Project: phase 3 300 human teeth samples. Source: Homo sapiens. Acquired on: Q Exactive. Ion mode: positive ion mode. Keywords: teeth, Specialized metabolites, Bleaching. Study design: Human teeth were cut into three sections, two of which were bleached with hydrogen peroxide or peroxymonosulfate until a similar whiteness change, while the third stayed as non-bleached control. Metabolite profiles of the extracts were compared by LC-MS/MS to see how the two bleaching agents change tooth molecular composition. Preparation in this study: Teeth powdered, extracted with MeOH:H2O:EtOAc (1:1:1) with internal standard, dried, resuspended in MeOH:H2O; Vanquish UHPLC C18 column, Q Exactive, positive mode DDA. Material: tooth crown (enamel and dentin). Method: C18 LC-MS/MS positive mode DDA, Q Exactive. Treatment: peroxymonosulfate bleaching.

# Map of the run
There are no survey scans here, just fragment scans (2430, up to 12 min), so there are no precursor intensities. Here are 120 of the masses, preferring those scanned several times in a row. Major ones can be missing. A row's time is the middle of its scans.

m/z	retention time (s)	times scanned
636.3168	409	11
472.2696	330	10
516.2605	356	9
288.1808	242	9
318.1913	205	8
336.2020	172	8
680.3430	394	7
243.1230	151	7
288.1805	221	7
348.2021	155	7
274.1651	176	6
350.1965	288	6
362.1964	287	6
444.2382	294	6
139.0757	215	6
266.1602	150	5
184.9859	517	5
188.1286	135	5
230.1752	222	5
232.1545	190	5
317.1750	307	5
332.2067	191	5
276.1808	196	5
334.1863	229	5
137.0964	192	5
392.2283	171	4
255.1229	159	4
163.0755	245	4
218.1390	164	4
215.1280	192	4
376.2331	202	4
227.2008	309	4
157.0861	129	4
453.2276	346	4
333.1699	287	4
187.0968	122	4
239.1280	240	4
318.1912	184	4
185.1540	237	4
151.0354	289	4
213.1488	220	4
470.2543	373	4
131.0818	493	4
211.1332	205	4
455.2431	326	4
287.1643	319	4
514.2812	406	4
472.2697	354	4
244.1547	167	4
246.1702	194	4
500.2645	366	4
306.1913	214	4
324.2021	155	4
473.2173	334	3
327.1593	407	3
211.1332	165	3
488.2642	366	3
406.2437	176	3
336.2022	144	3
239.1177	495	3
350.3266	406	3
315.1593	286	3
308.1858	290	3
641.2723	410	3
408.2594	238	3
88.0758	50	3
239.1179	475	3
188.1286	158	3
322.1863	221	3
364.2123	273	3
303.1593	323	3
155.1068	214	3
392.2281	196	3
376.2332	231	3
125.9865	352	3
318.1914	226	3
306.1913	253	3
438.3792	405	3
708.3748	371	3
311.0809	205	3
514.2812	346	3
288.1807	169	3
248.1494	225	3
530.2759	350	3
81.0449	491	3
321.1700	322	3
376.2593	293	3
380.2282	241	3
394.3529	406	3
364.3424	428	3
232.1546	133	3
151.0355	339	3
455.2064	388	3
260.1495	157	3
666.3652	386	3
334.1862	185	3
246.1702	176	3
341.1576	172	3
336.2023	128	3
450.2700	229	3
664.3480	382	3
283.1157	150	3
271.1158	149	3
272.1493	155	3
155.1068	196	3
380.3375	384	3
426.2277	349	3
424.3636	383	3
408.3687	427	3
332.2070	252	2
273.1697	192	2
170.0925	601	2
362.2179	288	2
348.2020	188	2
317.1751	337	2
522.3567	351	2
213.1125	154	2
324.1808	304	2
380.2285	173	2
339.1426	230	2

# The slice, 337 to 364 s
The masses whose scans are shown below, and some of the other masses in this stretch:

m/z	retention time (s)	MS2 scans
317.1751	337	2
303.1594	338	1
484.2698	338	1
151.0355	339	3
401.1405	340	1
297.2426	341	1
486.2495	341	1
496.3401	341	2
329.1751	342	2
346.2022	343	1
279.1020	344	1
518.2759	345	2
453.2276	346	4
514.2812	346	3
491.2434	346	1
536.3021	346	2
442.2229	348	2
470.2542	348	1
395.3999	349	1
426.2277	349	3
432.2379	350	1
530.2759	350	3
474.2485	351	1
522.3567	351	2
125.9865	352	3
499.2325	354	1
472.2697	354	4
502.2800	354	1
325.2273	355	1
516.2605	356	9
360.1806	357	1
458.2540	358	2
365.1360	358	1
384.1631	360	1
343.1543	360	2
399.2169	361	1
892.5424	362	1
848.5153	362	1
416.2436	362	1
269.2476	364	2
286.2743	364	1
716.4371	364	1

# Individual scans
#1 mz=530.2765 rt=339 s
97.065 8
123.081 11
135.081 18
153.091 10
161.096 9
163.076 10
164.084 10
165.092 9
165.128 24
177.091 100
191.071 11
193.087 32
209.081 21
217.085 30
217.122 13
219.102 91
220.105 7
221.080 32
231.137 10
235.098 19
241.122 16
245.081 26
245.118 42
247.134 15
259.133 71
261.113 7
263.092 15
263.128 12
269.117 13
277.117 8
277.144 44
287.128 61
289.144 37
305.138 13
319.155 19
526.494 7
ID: Low-mass fragments fit 165.128 C11H17O+, 135.081 C9H11O+, 97.065 C6H9O+.

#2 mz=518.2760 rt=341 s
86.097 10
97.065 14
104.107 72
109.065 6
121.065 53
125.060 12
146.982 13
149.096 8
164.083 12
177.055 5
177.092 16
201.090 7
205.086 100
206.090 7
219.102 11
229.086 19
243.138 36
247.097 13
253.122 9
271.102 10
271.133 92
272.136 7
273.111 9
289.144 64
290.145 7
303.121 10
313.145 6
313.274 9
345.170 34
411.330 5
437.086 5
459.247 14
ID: Tentative composition C28H40NO8+. This scan alone may not settle the call.
Fragment ions: 345.170: C20H25O5+ | 313.145: C19H21O4+ | 289.144: C17H21O4+ | 271.133: C17H19O3+ | 253.122: C17H17O2+ | 247.097: C14H15O4+ | 243.138: C16H19O2+ | 229.086: C14H13O3+ | 219.102: C13H15O3+ | 205.086: C12H13O3+ | 177.092: C11H13O2+ | 177.055: C10H9O3+ | 164.083: C10H12O2+• | 149.096: C10H13O+ | 125.060: C7H9O2+ | 121.065: C8H9O+ | 109.065: C7H9O+ | 97.065: C6H9O+

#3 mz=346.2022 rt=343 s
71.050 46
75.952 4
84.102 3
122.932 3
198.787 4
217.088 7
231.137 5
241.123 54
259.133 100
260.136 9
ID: Tentative composition C20H28NO4+.
Fragment ions: 259.133: C16H19O3+ | 241.123: C16H17O2+ | 71.050: C4H7O+
Ranked candidates for C20H24O4 [M+NH4]+: (4-butanoyloxy-2,3-dimethylnaphthalen-1-yl) butanoate, CCCC(=O)Oc1c(C)c(C)c(OC(=O)CCC)c2ccccc12 0.07 | Cc1c(C)c(OC(=O)C(C)C)c2ccccc2c1OC(=O)C(C)C 0.06 | CCc1cc(OC(=O)C(C)C)c2ccccc2c1OC(=O)C(C)C 0.03 | other 0.84

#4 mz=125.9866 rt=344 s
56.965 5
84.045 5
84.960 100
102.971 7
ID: Reads as calcium adduct ion (CaC3H4NO2+).

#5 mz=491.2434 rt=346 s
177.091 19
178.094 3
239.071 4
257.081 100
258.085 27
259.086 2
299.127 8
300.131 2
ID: Likely formula C30H34O6 ([M+H]+, ion C30H35O6+).
Fragment ions: 257.081: C15H13O4+ | 177.091: C11H13O2+

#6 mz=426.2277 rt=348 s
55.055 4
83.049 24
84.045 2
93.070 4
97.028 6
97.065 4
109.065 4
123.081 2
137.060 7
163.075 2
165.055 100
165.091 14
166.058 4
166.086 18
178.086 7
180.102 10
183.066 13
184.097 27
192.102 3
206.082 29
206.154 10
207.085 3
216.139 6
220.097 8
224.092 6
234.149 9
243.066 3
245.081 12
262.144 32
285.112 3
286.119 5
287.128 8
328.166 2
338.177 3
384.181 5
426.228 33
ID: Tentative composition C25H32NO5+.
Fragment ions: 426.228: precursor | 384.181: C22H26NO5+ | 287.128: C17H19O4+ | 262.144: C15H20NO3+ | 245.081: C14H13O4+ | 234.149: C14H20NO2+ | 224.092: C11H14NO4+ | 220.097: C12H14NO3+ | 216.139: C14H18NO+ | 206.154: C13H20NO+ | 206.082: C11H12NO3+ | 184.097: C9H14NO3+ | 183.066: C9H11O4+ | 180.102: C10H14NO2+ | 178.086: C10H12NO2+ | 166.086: C9H12NO2+ | 165.091: C10H13O2+ | 165.055: C9H9O3+ | 137.060: C8H9O2+ | 109.065: C7H9O+ | 97.028: C5H5O2+ | 83.049: C5H7O+ | 55.055: C4H7+

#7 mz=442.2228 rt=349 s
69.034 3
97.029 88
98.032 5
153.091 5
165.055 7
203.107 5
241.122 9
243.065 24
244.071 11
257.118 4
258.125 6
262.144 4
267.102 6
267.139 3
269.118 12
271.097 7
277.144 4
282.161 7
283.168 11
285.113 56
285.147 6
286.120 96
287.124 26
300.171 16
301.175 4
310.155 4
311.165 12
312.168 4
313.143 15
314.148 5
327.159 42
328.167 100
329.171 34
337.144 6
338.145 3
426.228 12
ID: Likely formula C25H28O6 ([M+NH4]+, ion C25H32NO6+).
Fragment ions: 337.144: C21H21O4+ | 328.167: C20H24O4+• | 327.159: C20H23O4+ | 311.165: C20H23O3+ | 286.120: C17H18O4+• | 285.113: C17H17O4+ | 277.144: C16H21O4+ | 271.097: C16H15O4+ | 269.118: C17H17O3+ | 267.102: C17H15O3+ | 243.065: C14H11O4+ | 203.107: C13H15O2+ | 165.055: C9H9O3+ | 153.091: C9H13O2+ | 97.029: C5H5O2+

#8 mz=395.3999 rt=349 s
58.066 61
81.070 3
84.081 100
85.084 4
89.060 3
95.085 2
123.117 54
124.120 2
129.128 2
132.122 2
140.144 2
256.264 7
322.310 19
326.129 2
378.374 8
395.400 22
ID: Likely N-(2,2,6,6-tetramethylpiperidin-4-yl)hexadecanamide, CCCCCCCCCCCCCCCC(=O)NC1CC(C)(C)NC(C)(C)C1 or a close isomer (C25H50N2O, [M+H]+). Class: Fatty Acyls.
Fragment ions: 395.400: precursor | 378.374: C25H48NO+ | 322.310: C21H40NO+ | 256.264: C16H34NO+ | 123.117: C9H15+ | 84.081: C5H10N+ | 58.066: C3H8N+

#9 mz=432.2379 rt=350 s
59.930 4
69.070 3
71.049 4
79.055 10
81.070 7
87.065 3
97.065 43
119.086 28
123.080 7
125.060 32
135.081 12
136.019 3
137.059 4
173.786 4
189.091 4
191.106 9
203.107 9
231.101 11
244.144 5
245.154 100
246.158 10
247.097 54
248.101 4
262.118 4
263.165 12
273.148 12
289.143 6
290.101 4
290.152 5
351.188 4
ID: Low-mass fragments fit 135.081 C9H11O+, 125.060 C7H9O2+, 119.086 C9H11+, 97.065 C6H9O+, 81.070 C6H9+, 79.055 C6H7+.

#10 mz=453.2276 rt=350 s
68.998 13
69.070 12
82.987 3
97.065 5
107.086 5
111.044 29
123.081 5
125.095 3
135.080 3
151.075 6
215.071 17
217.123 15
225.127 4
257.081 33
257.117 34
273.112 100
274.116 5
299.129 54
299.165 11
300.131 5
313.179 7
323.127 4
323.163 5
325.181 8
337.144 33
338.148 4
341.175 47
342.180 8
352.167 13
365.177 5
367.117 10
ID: Tentative composition C27H33O6+.
Fragment ions: 367.117: C21H19O6+ | 365.177: C23H25O4+ | 352.167: C22H24O4+• | 341.175: C21H25O4+ | 337.144: C21H21O4+ | 325.181: C21H25O3+ | 323.127: C20H19O4+ | 299.165: C19H23O3+ | 299.129: C18H19O4+ | 273.112: C16H17O4+ | 257.117: C16H17O3+ | 257.081: C15H13O4+ | 225.127: C16H17O+ | 217.123: C14H17O2+ | 215.071: C13H11O3+ | 151.075: C9H11O2+ | 111.044: C6H7O2+ | 107.086: C8H11+ | 97.065: C6H9O+ | 69.070: C5H9+ | 68.998: C3HO2+

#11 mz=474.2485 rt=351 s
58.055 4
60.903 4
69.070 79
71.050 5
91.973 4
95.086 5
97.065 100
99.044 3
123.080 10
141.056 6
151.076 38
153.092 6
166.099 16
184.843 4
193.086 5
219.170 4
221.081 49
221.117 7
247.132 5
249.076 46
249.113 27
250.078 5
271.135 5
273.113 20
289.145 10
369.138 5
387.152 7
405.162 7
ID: Low-mass fragments fit 141.056 C7H9O3+, 97.065 C6H9O+, 69.070 C5H9+.

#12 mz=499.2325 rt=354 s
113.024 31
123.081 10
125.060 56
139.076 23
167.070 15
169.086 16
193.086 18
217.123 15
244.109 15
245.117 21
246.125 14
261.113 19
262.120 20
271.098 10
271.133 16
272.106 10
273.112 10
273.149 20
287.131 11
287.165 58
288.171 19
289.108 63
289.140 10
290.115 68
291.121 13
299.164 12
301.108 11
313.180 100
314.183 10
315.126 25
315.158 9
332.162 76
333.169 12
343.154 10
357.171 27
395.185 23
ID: Tentative composition C28H35O8+.
Fragment ions: 357.171: C21H25O5+ | 343.154: C20H23O5+ | 332.162: C19H24O5+• | 313.180: C20H25O3+ | 301.108: C17H17O5+ | 299.164: C19H23O3+ | 290.115: C16H18O5+• | 289.108: C16H17O5+ | 287.165: C18H23O3+ | 273.149: C17H21O3+ | 273.112: C16H17O4+ | 272.106: C16H16O4+• | 271.133: C17H19O3+ | 271.098: C16H15O4+ | 262.120: C15H18O4+• | 261.113: C15H17O4+ | 246.125: C15H18O3+• | 245.117: C15H17O3+ | 244.109: C15H16O3+• | 217.123: C14H17O2+ | 193.086: C11H13O3+ | 169.086: C9H13O3+ | 167.070: C9H11O3+ | 139.076: C8H11O2+ | 125.060: C7H9O2+ | 113.024: C5H5O3+

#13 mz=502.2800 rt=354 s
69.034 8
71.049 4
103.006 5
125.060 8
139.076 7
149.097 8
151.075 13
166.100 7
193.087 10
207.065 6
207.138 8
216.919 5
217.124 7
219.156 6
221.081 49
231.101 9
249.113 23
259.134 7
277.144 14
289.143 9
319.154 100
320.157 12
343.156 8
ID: Tentative composition C28H40NO7+. This ion alone may not settle the call.
Fragment ions: 319.154: C18H23O5+ | 289.143: C17H21O4+ | 277.144: C16H21O4+ | 259.134: C16H19O3+ | 249.113: C14H17O4+ | 231.101: C14H15O3+ | 221.081: C12H13O4+ | 217.124: C14H17O2+ | 207.138: C13H19O2+ | 207.065: C11H11O4+ | 193.087: C11H13O3+ | 151.075: C9H11O2+ | 149.097: C10H13O+ | 139.076: C8H11O2+ | 125.060: C7H9O2+ | 71.049: C4H7O+ | 69.034: C4H5O+

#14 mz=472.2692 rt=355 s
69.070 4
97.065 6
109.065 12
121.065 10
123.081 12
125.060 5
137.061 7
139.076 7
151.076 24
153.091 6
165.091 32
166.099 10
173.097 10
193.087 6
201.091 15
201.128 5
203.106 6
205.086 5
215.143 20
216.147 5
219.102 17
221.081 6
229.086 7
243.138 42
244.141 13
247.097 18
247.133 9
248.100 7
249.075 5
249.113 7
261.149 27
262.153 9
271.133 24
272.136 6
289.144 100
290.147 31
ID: Likely formula C27H34O6 ([M+NH4]+, ion C27H38NO6+).
Fragment ions: 289.144: C17H21O4+ | 271.133: C17H19O3+ | 261.149: C16H21O3+ | 249.113: C14H17O4+ | 247.133: C15H19O3+ | 247.097: C14H15O4+ | 243.138: C16H19O2+ | 229.086: C14H13O3+ | 221.081: C12H13O4+ | 219.102: C13H15O3+ | 215.143: C15H19O+ | 205.086: C12H13O3+ | 203.106: C13H15O2+ | 201.128: C14H17O+ | 201.091: C13H13O2+ | 193.087: C11H13O3+ | 173.097: C12H13O+ | 165.091: C10H13O2+ | 153.091: C9H13O2+ | 151.076: C9H11O2+ | 139.076: C8H11O2+ | 137.061: C8H9O2+ | 125.060: C7H9O2+ | 121.065: C8H9O+ | 109.065: C7H9O+ | 97.065: C6H9O+ | 69.070: C5H9+

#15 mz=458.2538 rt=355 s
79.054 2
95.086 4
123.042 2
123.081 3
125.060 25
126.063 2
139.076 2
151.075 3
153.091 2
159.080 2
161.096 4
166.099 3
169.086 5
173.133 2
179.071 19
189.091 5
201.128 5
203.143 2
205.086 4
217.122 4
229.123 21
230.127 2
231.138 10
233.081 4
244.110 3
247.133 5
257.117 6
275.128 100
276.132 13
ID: Likely formula C26H32O6 ([M+NH4]+, ion C26H36NO6+).
Fragment ions: 275.128: C16H19O4+ | 247.133: C15H19O3+ | 231.138: C15H19O2+ | 229.123: C15H17O2+ | 201.128: C14H17O+ | 189.091: C12H13O2+ | 179.071: C10H11O3+ | 169.086: C9H13O3+ | 125.060: C7H9O2+

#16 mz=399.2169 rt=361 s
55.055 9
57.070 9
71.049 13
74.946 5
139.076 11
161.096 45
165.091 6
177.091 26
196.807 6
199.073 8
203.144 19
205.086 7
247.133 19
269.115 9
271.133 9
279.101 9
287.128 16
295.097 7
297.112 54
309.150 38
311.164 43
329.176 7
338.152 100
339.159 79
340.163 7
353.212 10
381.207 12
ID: Ion formula C24H31O5+; adduct and structure open.
Fragment ions: 381.207: C24H29O4+ | 353.212: C23H29O3+ | 339.159: C21H23O4+ | 338.152: C21H22O4+• | 329.176: C20H25O4+ | 311.164: C20H23O3+ | 309.150: C20H21O3+ | 297.112: C18H17O4+ | 287.128: C17H19O4+ | 271.133: C17H19O3+ | 247.133: C15H19O3+ | 205.086: C12H13O3+ | 203.144: C14H19O+ | 177.091: C11H13O2+ | 165.091: C10H13O2+ | 161.096: C11H13O+ | 139.076: C8H11O2+ | 71.049: C4H7O+ | 57.070: C4H9+ | 55.055: C4H7+

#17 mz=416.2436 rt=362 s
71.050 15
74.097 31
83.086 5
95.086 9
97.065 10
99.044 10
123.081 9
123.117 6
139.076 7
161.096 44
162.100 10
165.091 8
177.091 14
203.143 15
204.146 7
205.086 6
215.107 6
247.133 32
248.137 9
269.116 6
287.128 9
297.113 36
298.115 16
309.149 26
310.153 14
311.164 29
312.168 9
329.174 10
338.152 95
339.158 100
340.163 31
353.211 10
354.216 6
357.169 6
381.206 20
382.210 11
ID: Ion formula C24H34NO5+; adduct and structure open.

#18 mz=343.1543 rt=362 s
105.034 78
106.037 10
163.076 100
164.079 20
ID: [M+H]+ of C20H22O5; best candidate, uncertain: Di(propylene glycol) dibenzoate, CC(COCC(C)OC(=O)c1ccccc1)OC(=O)c1ccccc1. Class: Benzene and substituted derivatives.
Fragment ions: 163.076: C10H11O2+ | 105.034: C7H5O+
Ranked candidates for C20H22O5 [M+H]+: Di(propylene glycol) dibenzoate, CC(COCC(C)OC(=O)c1ccccc1)OC(=O)c1ccccc1 0.61 | 2-(2-benzoyloxypropoxy)propyl benzoate, CC(COC(=O)c1ccccc1)OCC(C)OC(=O)c1ccccc1 0.11 | 3-(3-benzoyloxypropoxy)propyl benzoate, O=C(OCCCOCCCOC(=O)c1ccccc1)c1ccccc1 0.10 | 2-(1-benzoyloxypropan-2-yloxy)propyl benzoate, CC(COC(=O)c1ccccc1)OC(C)COC(=O)c1ccccc1 0.09 | other 0.09

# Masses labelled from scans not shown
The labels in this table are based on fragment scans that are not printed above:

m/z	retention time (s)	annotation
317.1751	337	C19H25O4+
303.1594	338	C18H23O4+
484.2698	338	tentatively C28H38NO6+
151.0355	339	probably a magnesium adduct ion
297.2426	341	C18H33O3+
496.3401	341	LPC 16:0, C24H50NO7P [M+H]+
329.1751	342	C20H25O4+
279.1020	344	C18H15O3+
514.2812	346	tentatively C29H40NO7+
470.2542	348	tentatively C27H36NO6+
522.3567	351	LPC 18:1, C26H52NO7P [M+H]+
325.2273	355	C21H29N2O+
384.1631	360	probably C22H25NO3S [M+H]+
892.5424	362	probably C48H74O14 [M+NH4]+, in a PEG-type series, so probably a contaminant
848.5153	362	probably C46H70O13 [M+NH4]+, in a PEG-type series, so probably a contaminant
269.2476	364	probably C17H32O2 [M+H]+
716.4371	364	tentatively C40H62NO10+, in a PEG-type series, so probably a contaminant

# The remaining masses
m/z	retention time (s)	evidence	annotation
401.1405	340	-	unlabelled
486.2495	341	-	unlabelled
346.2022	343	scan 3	tentatively C20H28NO4+
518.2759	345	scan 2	tentatively C28H40NO8+
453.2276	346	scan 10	tentatively C27H33O6+
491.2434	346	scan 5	probably C30H34O6 [M+H]+
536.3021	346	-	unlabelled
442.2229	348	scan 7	probably C25H28O6 [M+NH4]+
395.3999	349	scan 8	likely N-(2,2,6,6-tetramethylpiperidin-4-yl)hexadecanamide or an isomer, C25H50N2O [M+H]+, usually a lab contaminant
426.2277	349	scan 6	tentatively C25H32NO5+
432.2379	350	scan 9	unlabelled
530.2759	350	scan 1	unlabelled
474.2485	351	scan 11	unlabelled
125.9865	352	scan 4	probably a calcium adduct ion
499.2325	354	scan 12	tentatively C28H35O8+
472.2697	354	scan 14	probably C27H34O6 [M+NH4]+
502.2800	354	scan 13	tentatively C28H40NO7+
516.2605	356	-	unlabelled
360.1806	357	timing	probably [M+NH4]+ of the molecule that gives 343.1543 (tentatively Di(propylene glycol) dibenzoate), usually a lab contaminant
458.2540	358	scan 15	probably C26H32O6 [M+NH4]+
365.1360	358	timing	probably [M+Na]+ of the molecule that gives 343.1543 (tentatively Di(propylene glycol) dibenzoate), usually a lab contaminant
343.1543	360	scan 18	tentatively Di(propylene glycol) dibenzoate, C20H22O5 [M+H]+, usually a lab contaminant
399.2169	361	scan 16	C24H31O5+
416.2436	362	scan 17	probably C24H34NO5+
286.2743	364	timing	probably [M+NH4]+ of the molecule that gives 269.2476 (C17H32O2)

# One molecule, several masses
- At 360 s, 3 masses probably come from one molecule, tentatively Di(propylene glycol) dibenzoate (C20H22O5), usually a lab contaminant: 343.1543 [M+H]+, 365.1360 [M+Na]+ and 360.1806 [M+NH4]+.
- At 364 s, 2 masses probably come from one molecule, C17H32O2: 269.2476 [M+H]+ and 286.2743 [M+NH4]+.